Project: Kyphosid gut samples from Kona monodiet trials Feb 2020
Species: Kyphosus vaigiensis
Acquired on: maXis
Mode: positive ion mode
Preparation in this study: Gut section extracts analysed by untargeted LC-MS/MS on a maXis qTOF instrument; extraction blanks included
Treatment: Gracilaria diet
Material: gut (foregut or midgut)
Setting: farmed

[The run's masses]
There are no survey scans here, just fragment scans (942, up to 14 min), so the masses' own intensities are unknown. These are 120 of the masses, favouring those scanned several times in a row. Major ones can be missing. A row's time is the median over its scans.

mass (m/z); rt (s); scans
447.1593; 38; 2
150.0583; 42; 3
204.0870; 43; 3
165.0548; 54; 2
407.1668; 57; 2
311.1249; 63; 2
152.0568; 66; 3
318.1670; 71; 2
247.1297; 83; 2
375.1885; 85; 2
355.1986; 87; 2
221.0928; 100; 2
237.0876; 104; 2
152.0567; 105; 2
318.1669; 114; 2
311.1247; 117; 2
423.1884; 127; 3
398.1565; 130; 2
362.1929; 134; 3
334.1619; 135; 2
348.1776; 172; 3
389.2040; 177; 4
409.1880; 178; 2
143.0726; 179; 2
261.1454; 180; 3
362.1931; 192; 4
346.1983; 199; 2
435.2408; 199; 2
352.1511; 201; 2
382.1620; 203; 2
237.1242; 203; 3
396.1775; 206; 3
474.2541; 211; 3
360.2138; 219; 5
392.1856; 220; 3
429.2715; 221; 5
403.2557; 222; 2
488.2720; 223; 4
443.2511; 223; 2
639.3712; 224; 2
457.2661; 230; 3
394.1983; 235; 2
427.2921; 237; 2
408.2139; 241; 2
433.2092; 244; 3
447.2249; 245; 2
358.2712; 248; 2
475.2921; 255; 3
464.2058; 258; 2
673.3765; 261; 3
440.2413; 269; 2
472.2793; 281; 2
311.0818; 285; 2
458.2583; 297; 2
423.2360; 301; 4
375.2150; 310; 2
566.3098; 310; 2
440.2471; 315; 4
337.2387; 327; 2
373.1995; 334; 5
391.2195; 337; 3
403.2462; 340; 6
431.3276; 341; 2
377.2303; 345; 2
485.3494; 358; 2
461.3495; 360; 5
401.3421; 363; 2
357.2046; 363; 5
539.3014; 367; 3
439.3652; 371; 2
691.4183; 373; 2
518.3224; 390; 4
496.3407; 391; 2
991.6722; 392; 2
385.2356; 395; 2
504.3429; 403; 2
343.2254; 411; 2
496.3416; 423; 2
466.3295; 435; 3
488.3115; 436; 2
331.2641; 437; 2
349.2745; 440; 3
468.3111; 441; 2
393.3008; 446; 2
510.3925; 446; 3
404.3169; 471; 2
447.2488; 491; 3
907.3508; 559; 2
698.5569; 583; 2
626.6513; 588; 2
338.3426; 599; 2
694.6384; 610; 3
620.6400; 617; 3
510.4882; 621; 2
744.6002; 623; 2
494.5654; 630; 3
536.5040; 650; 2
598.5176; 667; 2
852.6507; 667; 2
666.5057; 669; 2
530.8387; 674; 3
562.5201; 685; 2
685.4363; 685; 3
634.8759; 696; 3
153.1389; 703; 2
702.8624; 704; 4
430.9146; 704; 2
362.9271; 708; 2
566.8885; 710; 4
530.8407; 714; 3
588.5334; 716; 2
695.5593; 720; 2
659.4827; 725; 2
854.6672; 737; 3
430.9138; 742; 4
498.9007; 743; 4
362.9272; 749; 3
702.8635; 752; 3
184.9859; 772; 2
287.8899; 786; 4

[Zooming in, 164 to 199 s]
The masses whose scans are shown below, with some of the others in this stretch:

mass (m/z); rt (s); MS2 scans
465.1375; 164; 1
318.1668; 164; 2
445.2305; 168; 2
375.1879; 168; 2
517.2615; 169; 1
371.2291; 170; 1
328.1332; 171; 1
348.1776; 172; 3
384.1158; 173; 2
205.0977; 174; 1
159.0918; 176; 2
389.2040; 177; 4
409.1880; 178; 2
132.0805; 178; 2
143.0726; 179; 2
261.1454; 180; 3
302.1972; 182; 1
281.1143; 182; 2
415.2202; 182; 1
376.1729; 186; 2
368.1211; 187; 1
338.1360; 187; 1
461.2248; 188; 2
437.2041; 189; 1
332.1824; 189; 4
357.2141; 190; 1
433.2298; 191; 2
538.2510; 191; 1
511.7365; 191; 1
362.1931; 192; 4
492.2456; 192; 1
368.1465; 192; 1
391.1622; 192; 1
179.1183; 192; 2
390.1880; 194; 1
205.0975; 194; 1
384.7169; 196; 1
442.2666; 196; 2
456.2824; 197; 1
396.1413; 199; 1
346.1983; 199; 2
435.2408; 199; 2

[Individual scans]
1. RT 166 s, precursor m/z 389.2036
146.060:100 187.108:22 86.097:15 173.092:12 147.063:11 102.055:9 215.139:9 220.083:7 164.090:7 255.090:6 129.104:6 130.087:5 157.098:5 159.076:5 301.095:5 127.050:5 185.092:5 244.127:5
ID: Best ion formula, uncertain: C16H29N4O7+. A better scan would help confirm this.
Peak formulas, by exact mass: 86.097 C5H12N+ | 102.055 C4H8NO2+ | 127.050 C5H7N2O2+ | 146.060 C9H8NO+ | 157.098 C7H13N2O2+ | 159.076 C6H11N2O3+ | 164.090 C6H14NO4+ | 173.092 C7H13N2O3+ | 185.092 C8H13N2O3+ | 187.108 C8H15N2O3+ | 215.139 C10H19N2O3+ (loss of C6H10N2O4)

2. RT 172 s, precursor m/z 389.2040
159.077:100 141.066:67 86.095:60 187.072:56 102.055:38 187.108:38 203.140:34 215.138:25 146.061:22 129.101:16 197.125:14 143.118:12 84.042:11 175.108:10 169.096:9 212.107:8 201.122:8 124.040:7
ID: Best ion formula, uncertain: C16H29N4O7+.
Peak formulas, by exact mass: 86.095 C5H12N+ | 102.055 C4H8NO2+ | 124.040 C6H6NO2+ | 141.066 C6H9N2O2+ | 143.118 C7H15N2O+ | 169.096 C8H13N2O2+ | 175.108 C7H15N2O3+ | 187.072 C7H11N2O4+ | 212.107 C14H14NO+ | 215.138 C10H19N2O3+ (loss of C6H10N2O4)

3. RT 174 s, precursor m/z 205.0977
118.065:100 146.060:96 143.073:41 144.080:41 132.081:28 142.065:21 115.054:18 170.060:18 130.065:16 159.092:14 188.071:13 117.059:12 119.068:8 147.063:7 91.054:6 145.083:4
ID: [M+H]+, C11H12N2O2, NC(Cc1c[nH]c2ccccc12)C(=O)O, Tryptophan [level 2] Stereochemistry is not determined.
Peak formulas, by exact mass: 91.054 C7H7+ (loss of C4H6N2O2) | 115.054 C9H7+ (loss of C2H6N2O2) | 118.065 C8H8N+ (loss of C3H5NO2) | 130.065 C9H8N+ indolylmethyl (quinolinium) | 132.081 C9H10N+ (loss of C2H3NO2) | 142.065 C10H8N+ (loss of CH5NO2) | 143.073 C10H9N+• | 144.080 C10H10N+ (loss of CH3NO2) | 146.060 C9H8NO+ (loss of C2H5NO) | 159.092 C10H11N2+ tryptophan immonium | 170.060 C11H8NO+ (loss of H2O + NH3) | 188.071 C11H10NO2+ (loss of NH3)

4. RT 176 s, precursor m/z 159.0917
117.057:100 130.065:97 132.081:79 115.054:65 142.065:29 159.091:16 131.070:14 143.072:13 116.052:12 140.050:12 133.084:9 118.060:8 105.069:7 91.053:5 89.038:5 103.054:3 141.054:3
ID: Likely formula C10H10N2 ([M+H]+, ion C10H11N2+). Class: Indoles and derivatives.
Peak formulas, by exact mass: 89.038 C7H5+ (loss of C3H6N2) | 91.053 C7H7+ (loss of C3H4N2) | 105.069 C8H9+ (loss of C2H2N2) | 115.054 C9H7+ (loss of CH4N2) | 117.057 C8H7N+• | 130.065 C9H8N+ (loss of CH3N) | 132.081 C9H10N+ (loss of HCN) | 142.065 C10H8N+ (loss of NH3) | 159.091 C10H11N2+ precursor
Chance of each structure for C10H10N2 [M+H]+: 0.39 1,2,3,4-tetrahydropyrrolo[2,3-b]indole, c1ccc2c3c([nH]c2c1)NCC3 | 0.10 3-(aziridin-2-yl)-1H-indole, c1ccc2c(C3CN3)c[nH]c2c1 | 0.06 2-(1H-indol-3-yl)ethanimine, N=CCc1c[nH]c2ccccc12 | 0.45 none of these

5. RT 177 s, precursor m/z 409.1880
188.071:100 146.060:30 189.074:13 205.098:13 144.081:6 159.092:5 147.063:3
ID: Appears at about the same time as scan 3, and together they fit one molecule, C11H12N2O2, as [M+H]+ there and [2M+H]+ here. That would make the ion C22H25N4O4+.
Peak formulas, by exact mass: 144.081 C10H10N+ | 146.060 C9H8NO+ | 159.092 C10H11N2+ | 188.071 C11H10NO2+ | 205.098 C11H13N2O2+

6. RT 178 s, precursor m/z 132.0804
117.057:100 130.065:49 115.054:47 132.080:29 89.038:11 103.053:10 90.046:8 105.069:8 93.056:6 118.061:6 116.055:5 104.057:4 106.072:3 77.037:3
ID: Composition C9H10N+; not identified further. May be an in-source fragment.
Peak formulas, by exact mass: 89.038 C7H5+ (loss of C2H5N) | 105.069 C8H9+ (loss of HCN) | 115.054 C9H7+ (loss of NH3) | 117.057 C8H7N+• | 132.080 C9H10N+ precursor

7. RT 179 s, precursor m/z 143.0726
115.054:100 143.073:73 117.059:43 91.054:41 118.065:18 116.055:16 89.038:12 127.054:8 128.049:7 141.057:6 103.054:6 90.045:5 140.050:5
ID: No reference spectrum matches. Formula: undetermined. By mass alone: 128.049 C9H6N+, 127.054 C10H7+, 115.054 C9H7+, 103.054 C8H7+, 89.038 C7H5+.

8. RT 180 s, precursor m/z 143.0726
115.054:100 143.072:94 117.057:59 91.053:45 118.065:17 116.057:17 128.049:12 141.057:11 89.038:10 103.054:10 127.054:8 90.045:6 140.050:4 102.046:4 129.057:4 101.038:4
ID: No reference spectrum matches. Formula: undetermined. By mass alone: 128.049 C9H6N+, 127.054 C10H7+, 115.054 C9H7+, 103.054 C8H7+, 89.038 C7H5+.

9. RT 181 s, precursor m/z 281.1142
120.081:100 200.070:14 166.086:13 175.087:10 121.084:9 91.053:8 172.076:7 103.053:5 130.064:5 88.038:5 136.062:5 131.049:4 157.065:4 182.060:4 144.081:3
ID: Level 3: C13H16N2O5 | [M+H]+ | Asp-Phe or isomer | C(N)(CC(=O)O)C(O)=NC(Cc1ccccc1)C(=O)O.
Peak formulas, by exact mass: 91.053 C7H7+ (loss of C6H10N2O5) | 103.053 C8H7+ (loss of C5H10N2O5) | 120.081 C8H10N+ (loss of C5H7NO5) | 130.064 C9H8N+ (loss of C4H9NO5) | 131.049 C9H7O+ (loss of C4H10N2O4) | 144.081 C10H10N+ (loss of C3H7NO5) | 157.065 C11H9O+ (loss of C2H8N2O4) | 166.086 C9H12NO2+ (loss of C4H5NO3) | 172.076 C11H10NO+ (loss of C2H7NO4) | 175.087 C10H11N2O+ (loss of C3H6O4) | 182.060 C12H8NO+ | 200.070 C12H10NO2+

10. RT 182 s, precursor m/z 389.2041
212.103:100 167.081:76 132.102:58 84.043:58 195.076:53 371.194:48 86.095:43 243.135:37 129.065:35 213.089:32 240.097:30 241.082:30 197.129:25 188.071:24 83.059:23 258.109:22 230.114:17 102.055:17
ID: Tentatively Glu-Gln-Leu, CC(C)CC(NC(=O)C(CCC(N)=O)NC(=O)C(N)CCC(=O)O)C(=O)O or a related isomer (C16H28N4O7, [M+H]+).
Peak formulas, by exact mass: 84.043 C4H6NO+ | 86.095 C5H12N+ | 102.055 C4H8NO2+ | 129.065 C5H9N2O2+ | 132.102 C6H14NO2+ | 167.081 C8H11N2O2+ | 188.071 C11H10NO2+ | 195.076 C9H11N2O3+ (loss of C7H18N2O4) | 212.103 C9H14N3O3+ (loss of C7H15NO4) | 213.089 C12H11N3O+• | 240.097 C10H14N3O4+ (loss of C6H15NO3) | 241.082 C10H13N2O5+ (loss of C6H16N2O2) | 258.109 C12H18O6+•
Chance of each structure for C16H28N4O7 [M+H]+: 0.19 Glu-Gln-Leu, CC(C)CC(NC(=O)C(CCC(N)=O)NC(=O)C(N)CCC(=O)O)C(=O)O | 0.06 Gln-Glu-Ile, CCC(C)C(NC(=O)C(CCC(=O)O)NC(=O)C(N)CCC(N)=O)C(=O)O | 0.05 Gln-Glu-Leu, CC(C)CC(NC(=O)C(CCC(=O)O)NC(=O)C(N)CCC(N)=O)C(=O)O | 0.04 Glu-Gln-Ile, CCC(C)C(NC(=O)C(CCC(N)=O)NC(=O)C(N)CCC(=O)O)C(=O)O | 0.66 none of these

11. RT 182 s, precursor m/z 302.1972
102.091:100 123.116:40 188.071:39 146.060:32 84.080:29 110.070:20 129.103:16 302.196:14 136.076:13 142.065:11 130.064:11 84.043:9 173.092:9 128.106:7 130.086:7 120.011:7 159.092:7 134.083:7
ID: Tentatively CC1(C)CC(OC(=O)CCC(=O)O)CC(C)(C)N1CCO (C15H27NO5, [M+H]+). A better scan would help confirm this.
Peak formulas, by exact mass: 84.043 C4H6NO+ | 84.080 C5H10N+ | 102.091 C5H12NO+ | 123.116 C9H15+ (loss of C6H13NO5) | 130.064 C9H8N+ | 130.086 C6H12NO2+ (loss of C9H16O3) | 136.076 C8H10NO+ | 142.065 C10H8N+ | 146.060 C9H8NO+ | 302.196 C15H28NO5+ precursor
Chance of each structure for C15H27NO5 [M+H]+: 0.58 CC1(C)CC(OC(=O)CCC(=O)O)CC(C)(C)N1CCO | 0.04 CC1(C)CC(O)CC(C)(C)N1CCOC(=O)CCC(=O)O | 0.03 CCON1C(C)(C)CC(OC(=O)CCC(=O)O)CC1(C)C | 0.03 CC(O)N1C(C)(C)CC(OC(=O)CCC(=O)O)CC1(C)C | 0.32 none of these

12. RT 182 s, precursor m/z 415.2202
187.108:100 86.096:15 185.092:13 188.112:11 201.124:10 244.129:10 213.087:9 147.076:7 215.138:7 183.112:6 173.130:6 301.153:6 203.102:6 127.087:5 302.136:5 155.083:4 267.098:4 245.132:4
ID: Likely formula C18H30N4O7 ([M+H]+, ion C18H31N4O7+). A better scan would help confirm this.
Peak formulas, by exact mass: 86.096 C5H12N+ | 127.087 C6H11N2O+ | 147.076 C5H11N2O3+ | 183.112 C9H15N2O2+ | 185.092 C8H13N2O3+ | 187.108 C8H15N2O3+ | 203.102 C8H15N2O4+ | 213.087 C9H13N2O4+ | 215.138 C10H19N2O3+ | 244.129 C10H18N3O4+ (loss of C8H13NO3) | 301.153 C17H21N2O3+

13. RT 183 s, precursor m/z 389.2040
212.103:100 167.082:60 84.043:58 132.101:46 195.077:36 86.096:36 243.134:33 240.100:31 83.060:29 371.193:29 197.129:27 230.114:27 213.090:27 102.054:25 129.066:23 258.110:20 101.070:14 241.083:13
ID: Tentatively Glu-Gln-Leu, CC(C)CC(NC(=O)C(CCC(N)=O)NC(=O)C(N)CCC(=O)O)C(=O)O or a related isomer (C16H28N4O7, [M+H]+).
Peak formulas, by exact mass: 83.060 C4H7N2+ | 84.043 C4H6NO+ | 86.096 C5H12N+ | 101.070 C4H9N2O+ | 102.054 C4H8NO2+ | 129.066 C5H9N2O2+ | 132.101 C6H14NO2+ | 167.082 C8H11N2O2+ | 195.077 C9H11N2O3+ (loss of C7H18N2O4) | 197.129 C10H17N2O2+ (loss of C6H12N2O5) | 212.103 C9H14N3O3+ (loss of C7H15NO4) | 230.114 C9H16N3O4+ (loss of C7H13NO3) | 241.083 C13H11N3O2+• | 243.134 C11H19N2O4+ (loss of C5H10N2O3) | 371.193 C16H27N4O6+ (loss of H2O)
Chance of each structure for C16H28N4O7 [M+H]+: 0.19 Glu-Gln-Leu, CC(C)CC(NC(=O)C(CCC(N)=O)NC(=O)C(N)CCC(=O)O)C(=O)O | 0.06 Gln-Glu-Ile, CCC(C)C(NC(=O)C(CCC(=O)O)NC(=O)C(N)CCC(N)=O)C(=O)O | 0.05 Gln-Glu-Leu, CC(C)CC(NC(=O)C(CCC(=O)O)NC(=O)C(N)CCC(N)=O)C(=O)O | 0.04 Glu-Gln-Ile, CCC(C)C(NC(=O)C(CCC(N)=O)NC(=O)C(N)CCC(=O)O)C(=O)O | 0.66 none of these

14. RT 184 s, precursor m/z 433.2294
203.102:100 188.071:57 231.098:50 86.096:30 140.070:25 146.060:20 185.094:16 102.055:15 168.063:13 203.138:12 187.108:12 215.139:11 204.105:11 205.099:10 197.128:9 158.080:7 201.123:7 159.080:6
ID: Best ion formula, uncertain: C18H33N4O8+.
Peak formulas, by exact mass: 86.096 C5H12N+ | 102.055 C4H8NO2+ | 140.070 C7H10NO2+ | 146.060 C9H8NO+ | 158.080 C7H12NO3+ | 159.080 C11H11O+ | 185.094 C11H11N3+• | 187.108 C8H15N2O3+ | 197.128 C10H17N2O2+ | 201.123 C9H17N2O3+ | 203.102 C8H15N2O4+ | 203.138 C9H19N2O3+ | 215.139 C10H19N2O3+ | 231.098 C9H15N2O5+

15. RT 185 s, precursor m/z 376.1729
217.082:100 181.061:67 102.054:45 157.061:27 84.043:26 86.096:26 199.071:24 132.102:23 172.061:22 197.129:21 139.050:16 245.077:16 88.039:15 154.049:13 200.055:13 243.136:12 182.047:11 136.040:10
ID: Likely formula C15H25N3O8 ([M+H]+, ion C15H26N3O8+).
Peak formulas, by exact mass: 84.043 C4H6NO+ | 86.096 C5H12N+ | 88.039 C3H6NO2+ | 102.054 C4H8NO2+ | 132.102 C6H14NO2+ | 136.040 C7H6NO2+ | 139.050 C6H7N2O2+ | 154.049 C7H8NO3+ | 157.061 C6H9N2O3+ | 172.061 C7H10NO4+ | 181.061 C8H9N2O3+ (loss of C7H17NO5) | 182.047 C11H6N2O+• | 197.129 C10H17N2O2+ (loss of C5H9NO6) | 199.071 C8H11N2O4+ (loss of C7H15NO4) | 200.055 C8H10NO5+ (loss of C7H16N2O3) | 243.136 C14H17N3O+• | 245.077 C9H13N2O6+ (loss of C6H13NO2)
Chance of each structure for C15H25N3O8 [M+H]+: 0.10 Asp-Glu-Leu, CC(C)CC(NC(=O)C(CCC(=O)O)NC(=O)C(N)CC(=O)O)C(=O)O | 0.07 Asp-Glu-Ile, CCC(C)C(NC(=O)C(CCC(=O)O)NC(=O)C(N)CC(=O)O)C(=O)O | 0.04 Glu-Asp-Ile, CCC(C)C(NC(=O)C(CC(=O)O)NC(=O)C(N)CCC(=O)O)C(=O)O | 0.79 none of these

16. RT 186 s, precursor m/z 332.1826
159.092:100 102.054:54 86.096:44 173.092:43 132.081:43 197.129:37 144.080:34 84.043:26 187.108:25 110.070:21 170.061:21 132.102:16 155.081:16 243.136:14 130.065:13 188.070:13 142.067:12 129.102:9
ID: Likely formula C14H25N3O6 ([M+H]+, ion C14H26N3O6+). A better scan would help confirm this.
Peak formulas, by exact mass: 86.096 C5H12N+ | 102.054 C4H8NO2+ | 110.070 C5H8N3+ | 129.102 C6H13N2O+ | 130.065 C9H8N+ | 132.081 C9H10N+ | 132.102 C6H14NO2+ | 144.080 C10H10N+ | 155.081 C7H11N2O2+ (loss of C7H15NO4) | 159.092 C10H11N2+ | 170.061 C11H8NO+ | 173.092 C7H13N2O3+ (loss of C7H13NO3) | 187.108 C8H15N2O3+ (loss of C6H11NO3) | 188.070 C11H10NO2+ | 243.136 C14H17N3O+•
Chance of each structure for C14H25N3O6 [M+H]+: 0.07 Glu-Ala-Leu, CC(C)CC(NC(=O)C(C)NC(=O)C(N)CCC(=O)O)C(=O)O | 0.03 Glu-Ala-Ile, CCC(C)C(NC(=O)C(C)NC(=O)C(N)CCC(=O)O)C(=O)O | 0.90 none of these

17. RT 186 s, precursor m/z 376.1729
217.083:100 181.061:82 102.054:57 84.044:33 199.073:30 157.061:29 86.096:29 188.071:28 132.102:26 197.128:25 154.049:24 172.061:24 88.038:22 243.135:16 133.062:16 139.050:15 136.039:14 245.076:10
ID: Likely formula C15H25N3O8 ([M+H]+, ion C15H26N3O8+).
Peak formulas, by exact mass: 84.044 C4H6NO+ | 86.096 C5H12N+ | 88.038 C3H6NO2+ | 102.054 C4H8NO2+ | 132.102 C6H14NO2+ | 136.039 C7H6NO2+ | 139.050 C6H7N2O2+ | 154.049 C7H8NO3+ | 157.061 C6H9N2O3+ | 172.061 C7H10NO4+ | 181.061 C8H9N2O3+ (loss of C7H17NO5) | 197.128 C10H17N2O2+ (loss of C5H9NO6) | 199.073 C11H9N3O+• | 243.135 C14H17N3O+• | 245.076 C9H13N2O6+ (loss of C6H13NO2)
Chance of each structure for C15H25N3O8 [M+H]+: 0.10 Asp-Glu-Leu, CC(C)CC(NC(=O)C(CCC(=O)O)NC(=O)C(N)CC(=O)O)C(=O)O | 0.07 Asp-Glu-Ile, CCC(C)C(NC(=O)C(CCC(=O)O)NC(=O)C(N)CC(=O)O)C(=O)O | 0.04 Glu-Asp-Ile, CCC(C)C(NC(=O)C(CC(=O)O)NC(=O)C(N)CCC(=O)O)C(=O)O | 0.79 none of these

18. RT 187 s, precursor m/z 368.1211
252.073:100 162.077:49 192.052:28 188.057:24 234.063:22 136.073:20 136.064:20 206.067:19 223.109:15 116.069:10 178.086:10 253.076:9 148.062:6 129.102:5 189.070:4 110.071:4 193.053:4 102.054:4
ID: Likely formula C14H17N5O7 ([M+H]+, ion C14H18N5O7+).
Peak formulas, by exact mass: 102.054 C4H8NO2+ | 110.071 C5H8N3+ | 129.102 C6H13N2O+ | 148.062 C6H6N5+ | 162.077 C7H8N5+ | 178.086 C10H12NO2+ (loss of C4H6N4O5) | 188.057 C10H8N2O2+• | 206.067 C8H8N5O2+ (loss of C6H10O5) | 252.073 C11H12N2O5+•
Chance of each structure for C14H17N5O7 [M+H]+: 0.21 O=C(O)CC(Nc1ncnc2c1ncn2C1CC(O)C(CO)O1)C(=O)O (in silico) | 0.79 none of these

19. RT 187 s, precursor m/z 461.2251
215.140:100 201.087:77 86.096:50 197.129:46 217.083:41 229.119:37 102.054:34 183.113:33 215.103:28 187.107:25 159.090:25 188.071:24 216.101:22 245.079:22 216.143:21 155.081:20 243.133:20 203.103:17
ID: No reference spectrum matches. Formula: undetermined. By mass alone: 155.081 C7H11N2O2+, 102.054 C4H8NO2+, 86.096 C5H12N+.

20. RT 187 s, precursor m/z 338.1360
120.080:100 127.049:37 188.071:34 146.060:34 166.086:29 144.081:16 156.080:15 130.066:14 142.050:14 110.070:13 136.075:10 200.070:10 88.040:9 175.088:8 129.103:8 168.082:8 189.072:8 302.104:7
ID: Likely formula C15H19N3O6 ([M+H]+, ion C15H20N3O6+).
Peak formulas, by exact mass: 110.070 C5H8N3+ | 120.080 C8H10N+ | 127.049 C5H7N2O2+ | 130.066 C9H8N+ | 136.075 C8H10NO+ | 142.050 C6H8NO3+ (loss of C9H12N2O3) | 144.081 C10H10N+ (loss of C5H10N2O6) | 146.060 C9H8NO+ (loss of C6H12N2O5) | 156.080 C11H10N+ (loss of C4H10N2O6) | 166.086 C9H12NO2+ (loss of C6H8N2O4) | 188.071 C11H10NO2+ (loss of C4H10N2O4) | 200.070 C12H10NO2+ (loss of C3H10N2O4)

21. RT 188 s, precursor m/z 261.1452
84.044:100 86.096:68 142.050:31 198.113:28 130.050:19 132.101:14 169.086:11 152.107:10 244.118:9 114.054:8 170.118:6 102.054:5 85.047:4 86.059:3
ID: [M+H]+ of C11H20N2O5: gamma-Glutamylleucine, CC(C)CC(NC(=O)CCC(N)C(=O)O)C(=O)O, or an isomer much like it. Class: Carboxylic acids and derivatives.
Peak formulas, by exact mass: 84.044 C4H6NO+ (loss of C7H15NO4) | 86.096 C5H12N+ (loss of C6H9NO5) | 102.054 C4H8NO2+ (loss of C7H13NO3) | 114.054 C5H8NO2+ (loss of C6H13NO3) | 130.050 C5H8NO3+ (loss of C6H13NO2) | 132.101 C6H14NO2+ (loss of C5H7NO3) | 142.050 C6H8NO3+ (loss of C5H13NO2) | 152.107 C9H14NO+ (loss of C2H7NO4) | 169.086 C9H13O3+ (loss of C2H8N2O2) | 170.118 C9H16NO2+ (loss of C2H5NO3) | 198.113 C10H16NO3+ (loss of CH5NO2) | 244.118 C11H18NO5+ (loss of NH3)
Chance of each structure for C11H20N2O5 [M+H]+: 0.48 gamma-Glutamylleucine, CC(C)CC(NC(=O)CCC(N)C(=O)O)C(=O)O | 0.05 gamma-Glu-Ile, CCC(C)C(NC(=O)CCC(N)C(=O)O)C(=O)O | 0.04 CC(C)CC(NC(CCC(N)=O)C(=O)O)C(=O)O | 0.03 Glu-Leu, CC(C)CC(NC(=O)C(N)CCC(=O)O)C(=O)O | 0.40 none of these

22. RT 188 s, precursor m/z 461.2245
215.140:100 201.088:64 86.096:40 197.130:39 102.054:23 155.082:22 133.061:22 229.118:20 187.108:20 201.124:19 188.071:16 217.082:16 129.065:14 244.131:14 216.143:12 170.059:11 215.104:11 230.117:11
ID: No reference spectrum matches. Formula: undetermined. By mass alone: 155.082 C7H11N2O2+, 129.065 C5H9N2O2+, 102.054 C4H8NO2+, 86.096 C5H12N+.

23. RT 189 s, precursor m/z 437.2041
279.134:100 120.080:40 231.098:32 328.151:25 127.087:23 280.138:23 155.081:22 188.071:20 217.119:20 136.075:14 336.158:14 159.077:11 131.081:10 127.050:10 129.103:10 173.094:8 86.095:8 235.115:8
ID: Best ion formula, uncertain: C20H29N4O7+.
Peak formulas, by exact mass: 120.080 C8H10N+ | 127.050 C5H7N2O2+ | 127.087 C6H11N2O+ | 131.081 C5H11N2O2+ | 136.075 C8H10NO+ | 155.081 C7H11N2O2+ | 159.077 C6H11N2O3+ | 188.071 C11H10NO2+ | 231.098 C9H15N2O5+ | 279.134 C14H19N2O4+ (loss of C6H10N2O3) | 336.158 C19H20N4O2+•

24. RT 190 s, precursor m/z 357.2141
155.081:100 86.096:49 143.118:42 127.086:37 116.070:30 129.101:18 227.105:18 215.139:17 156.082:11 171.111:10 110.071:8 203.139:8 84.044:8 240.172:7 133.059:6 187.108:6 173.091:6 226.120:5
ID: Likely formula C16H28N4O5 ([M+H]+, ion C16H29N4O5+).
Peak formulas, by exact mass: 84.044 C4H6NO+ | 86.096 C5H12N+ | 110.071 C5H8N3+ | 116.070 C5H10NO2+ | 127.086 C6H11N2O+ | 129.101 C6H13N2O+ | 143.118 C7H15N2O+ | 155.081 C7H11N2O2+ | 187.108 C8H15N2O3+ (loss of C8H14N2O2) | 203.139 C9H19N2O3+ (loss of C7H10N2O2) | 215.139 C10H19N2O3+ (loss of C6H10N2O2) | 227.105 C13H13N3O+•
Chance of each structure for C16H28N4O5 [M+H]+: 0.09 CC(C)CC(NC(=O)CNC(=O)C1CCCN1)C(=O)NC(C)C(=O)O (in silico) | 0.08 CCC(C)C(NC(=O)CNC(=O)C1CCCN1)C(=O)NC(C)C(=O)O (in silico) | 0.83 none of these

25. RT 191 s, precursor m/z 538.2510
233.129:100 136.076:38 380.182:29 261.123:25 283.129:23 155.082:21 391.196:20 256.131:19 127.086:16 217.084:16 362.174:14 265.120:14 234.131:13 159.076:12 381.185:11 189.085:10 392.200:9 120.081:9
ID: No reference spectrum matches. Formula: undetermined. By mass alone: 159.076 C6H11N2O3+, 136.076 C8H10NO+, 127.086 C6H11N2O+, 120.081 C8H10N+.

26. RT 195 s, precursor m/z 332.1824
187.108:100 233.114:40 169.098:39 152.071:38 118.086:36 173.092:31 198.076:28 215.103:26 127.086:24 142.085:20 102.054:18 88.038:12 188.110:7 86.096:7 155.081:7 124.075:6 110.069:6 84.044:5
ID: Likely formula C14H25N3O6 ([M+H]+, ion C14H26N3O6+).
Peak formulas, by exact mass: 84.044 C4H6NO+ | 86.096 C5H12N+ | 88.038 C3H6NO2+ | 102.054 C4H8NO2+ | 118.086 C5H12NO2+ | 124.075 C7H10NO+ | 127.086 C6H11N2O+ | 142.085 C7H12NO2+ (loss of C7H14N2O4) | 152.071 C8H10NO2+ (loss of C6H16N2O4) | 155.081 C7H11N2O2+ (loss of C7H15NO4) | 169.098 C8H13N2O2+ (loss of C6H13NO4) | 173.092 C7H13N2O3+ (loss of C7H13NO3) | 187.108 C8H15N2O3+ (loss of C6H11NO3) | 198.076 C9H12NO4+ (loss of C5H14N2O2) | 233.114 C9H17N2O5+ (loss of C5H9NO)
Chance of each structure for C14H25N3O6 [M+H]+: 0.11 Asp-Val-Val, CC(C)C(NC(=O)C(NC(=O)C(N)CC(=O)O)C(C)C)C(=O)O | 0.89 none of these

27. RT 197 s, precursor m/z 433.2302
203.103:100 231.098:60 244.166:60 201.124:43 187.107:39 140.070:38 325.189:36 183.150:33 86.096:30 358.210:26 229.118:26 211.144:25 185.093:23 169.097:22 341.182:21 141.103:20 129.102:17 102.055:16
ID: Best ion formula, uncertain: C18H33N4O8+.
Peak formulas, by exact mass: 86.096 C5H12N+ | 102.055 C4H8NO2+ | 129.102 C6H13N2O+ | 140.070 C7H10NO2+ | 169.097 C8H13N2O2+ | 183.150 C10H19N2O+ | 187.107 C8H15N2O3+ | 201.124 C9H17N2O3+ | 211.144 C11H19N2O2+ | 229.118 C10H17N2O4+ | 231.098 C9H15N2O5+ | 325.189 C17H27NO5+• | 341.182 C15H25N4O5+ (loss of C3H8O3) | 358.210 C17H30N2O6+•

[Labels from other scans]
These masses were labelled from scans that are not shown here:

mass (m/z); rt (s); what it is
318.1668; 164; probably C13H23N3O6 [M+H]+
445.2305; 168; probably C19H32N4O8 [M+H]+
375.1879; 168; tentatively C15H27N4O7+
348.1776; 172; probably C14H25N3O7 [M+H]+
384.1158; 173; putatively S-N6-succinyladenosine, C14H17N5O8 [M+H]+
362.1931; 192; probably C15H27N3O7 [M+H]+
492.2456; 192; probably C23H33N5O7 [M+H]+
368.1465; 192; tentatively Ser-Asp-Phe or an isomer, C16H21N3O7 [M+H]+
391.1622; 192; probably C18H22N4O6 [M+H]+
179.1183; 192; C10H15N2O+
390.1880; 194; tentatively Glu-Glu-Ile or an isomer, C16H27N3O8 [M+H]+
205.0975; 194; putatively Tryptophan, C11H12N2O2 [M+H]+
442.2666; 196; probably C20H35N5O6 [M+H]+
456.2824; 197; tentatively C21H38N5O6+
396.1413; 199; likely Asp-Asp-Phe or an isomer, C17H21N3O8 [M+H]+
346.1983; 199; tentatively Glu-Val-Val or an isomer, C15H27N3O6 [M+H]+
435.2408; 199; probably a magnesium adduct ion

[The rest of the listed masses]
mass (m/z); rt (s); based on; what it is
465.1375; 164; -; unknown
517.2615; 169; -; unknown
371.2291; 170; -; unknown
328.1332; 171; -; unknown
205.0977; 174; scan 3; putatively Tryptophan, C11H12N2O2 [M+H]+
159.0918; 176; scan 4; probably C10H10N2 [M+H]+
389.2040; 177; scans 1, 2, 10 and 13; tentatively Glu-Gln-Leu or an isomer, C16H28N4O7 [M+H]+
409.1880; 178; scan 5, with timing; probably [2M+H]+ of the molecule that gives 205.0977 (putatively Tryptophan)
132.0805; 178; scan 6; C9H10N+
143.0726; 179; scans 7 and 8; unknown
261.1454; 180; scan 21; gamma-Glutamylleucine or an isomer, C11H20N2O5 [M+H]+
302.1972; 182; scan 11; tentatively CC1(C)CC(OC(=O)CCC(=O)O)CC(C)(C)N1CCO, C15H27NO5 [M+H]+, usually a lab contaminant
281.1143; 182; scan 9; tentatively Asp-Phe or an isomer, C13H16N2O5 [M+H]+
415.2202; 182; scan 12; probably C18H30N4O7 [M+H]+
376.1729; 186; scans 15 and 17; probably C15H25N3O8 [M+H]+
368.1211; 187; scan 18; probably C14H17N5O7 [M+H]+
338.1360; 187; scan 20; probably C15H19N3O6 [M+H]+
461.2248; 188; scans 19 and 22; unknown
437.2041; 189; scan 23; tentatively C20H29N4O7+
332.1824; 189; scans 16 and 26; probably C14H25N3O6 [M+H]+
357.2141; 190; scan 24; probably C16H28N4O5 [M+H]+
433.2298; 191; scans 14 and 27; tentatively C18H33N4O8+
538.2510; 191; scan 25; unknown
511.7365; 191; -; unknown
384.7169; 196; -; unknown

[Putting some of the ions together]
- At 174 s, 2 masses probably come from one molecule, putatively Tryptophan (C11H12N2O2): 205.0977 [M+H]+ and 409.1880 [2M+H]+.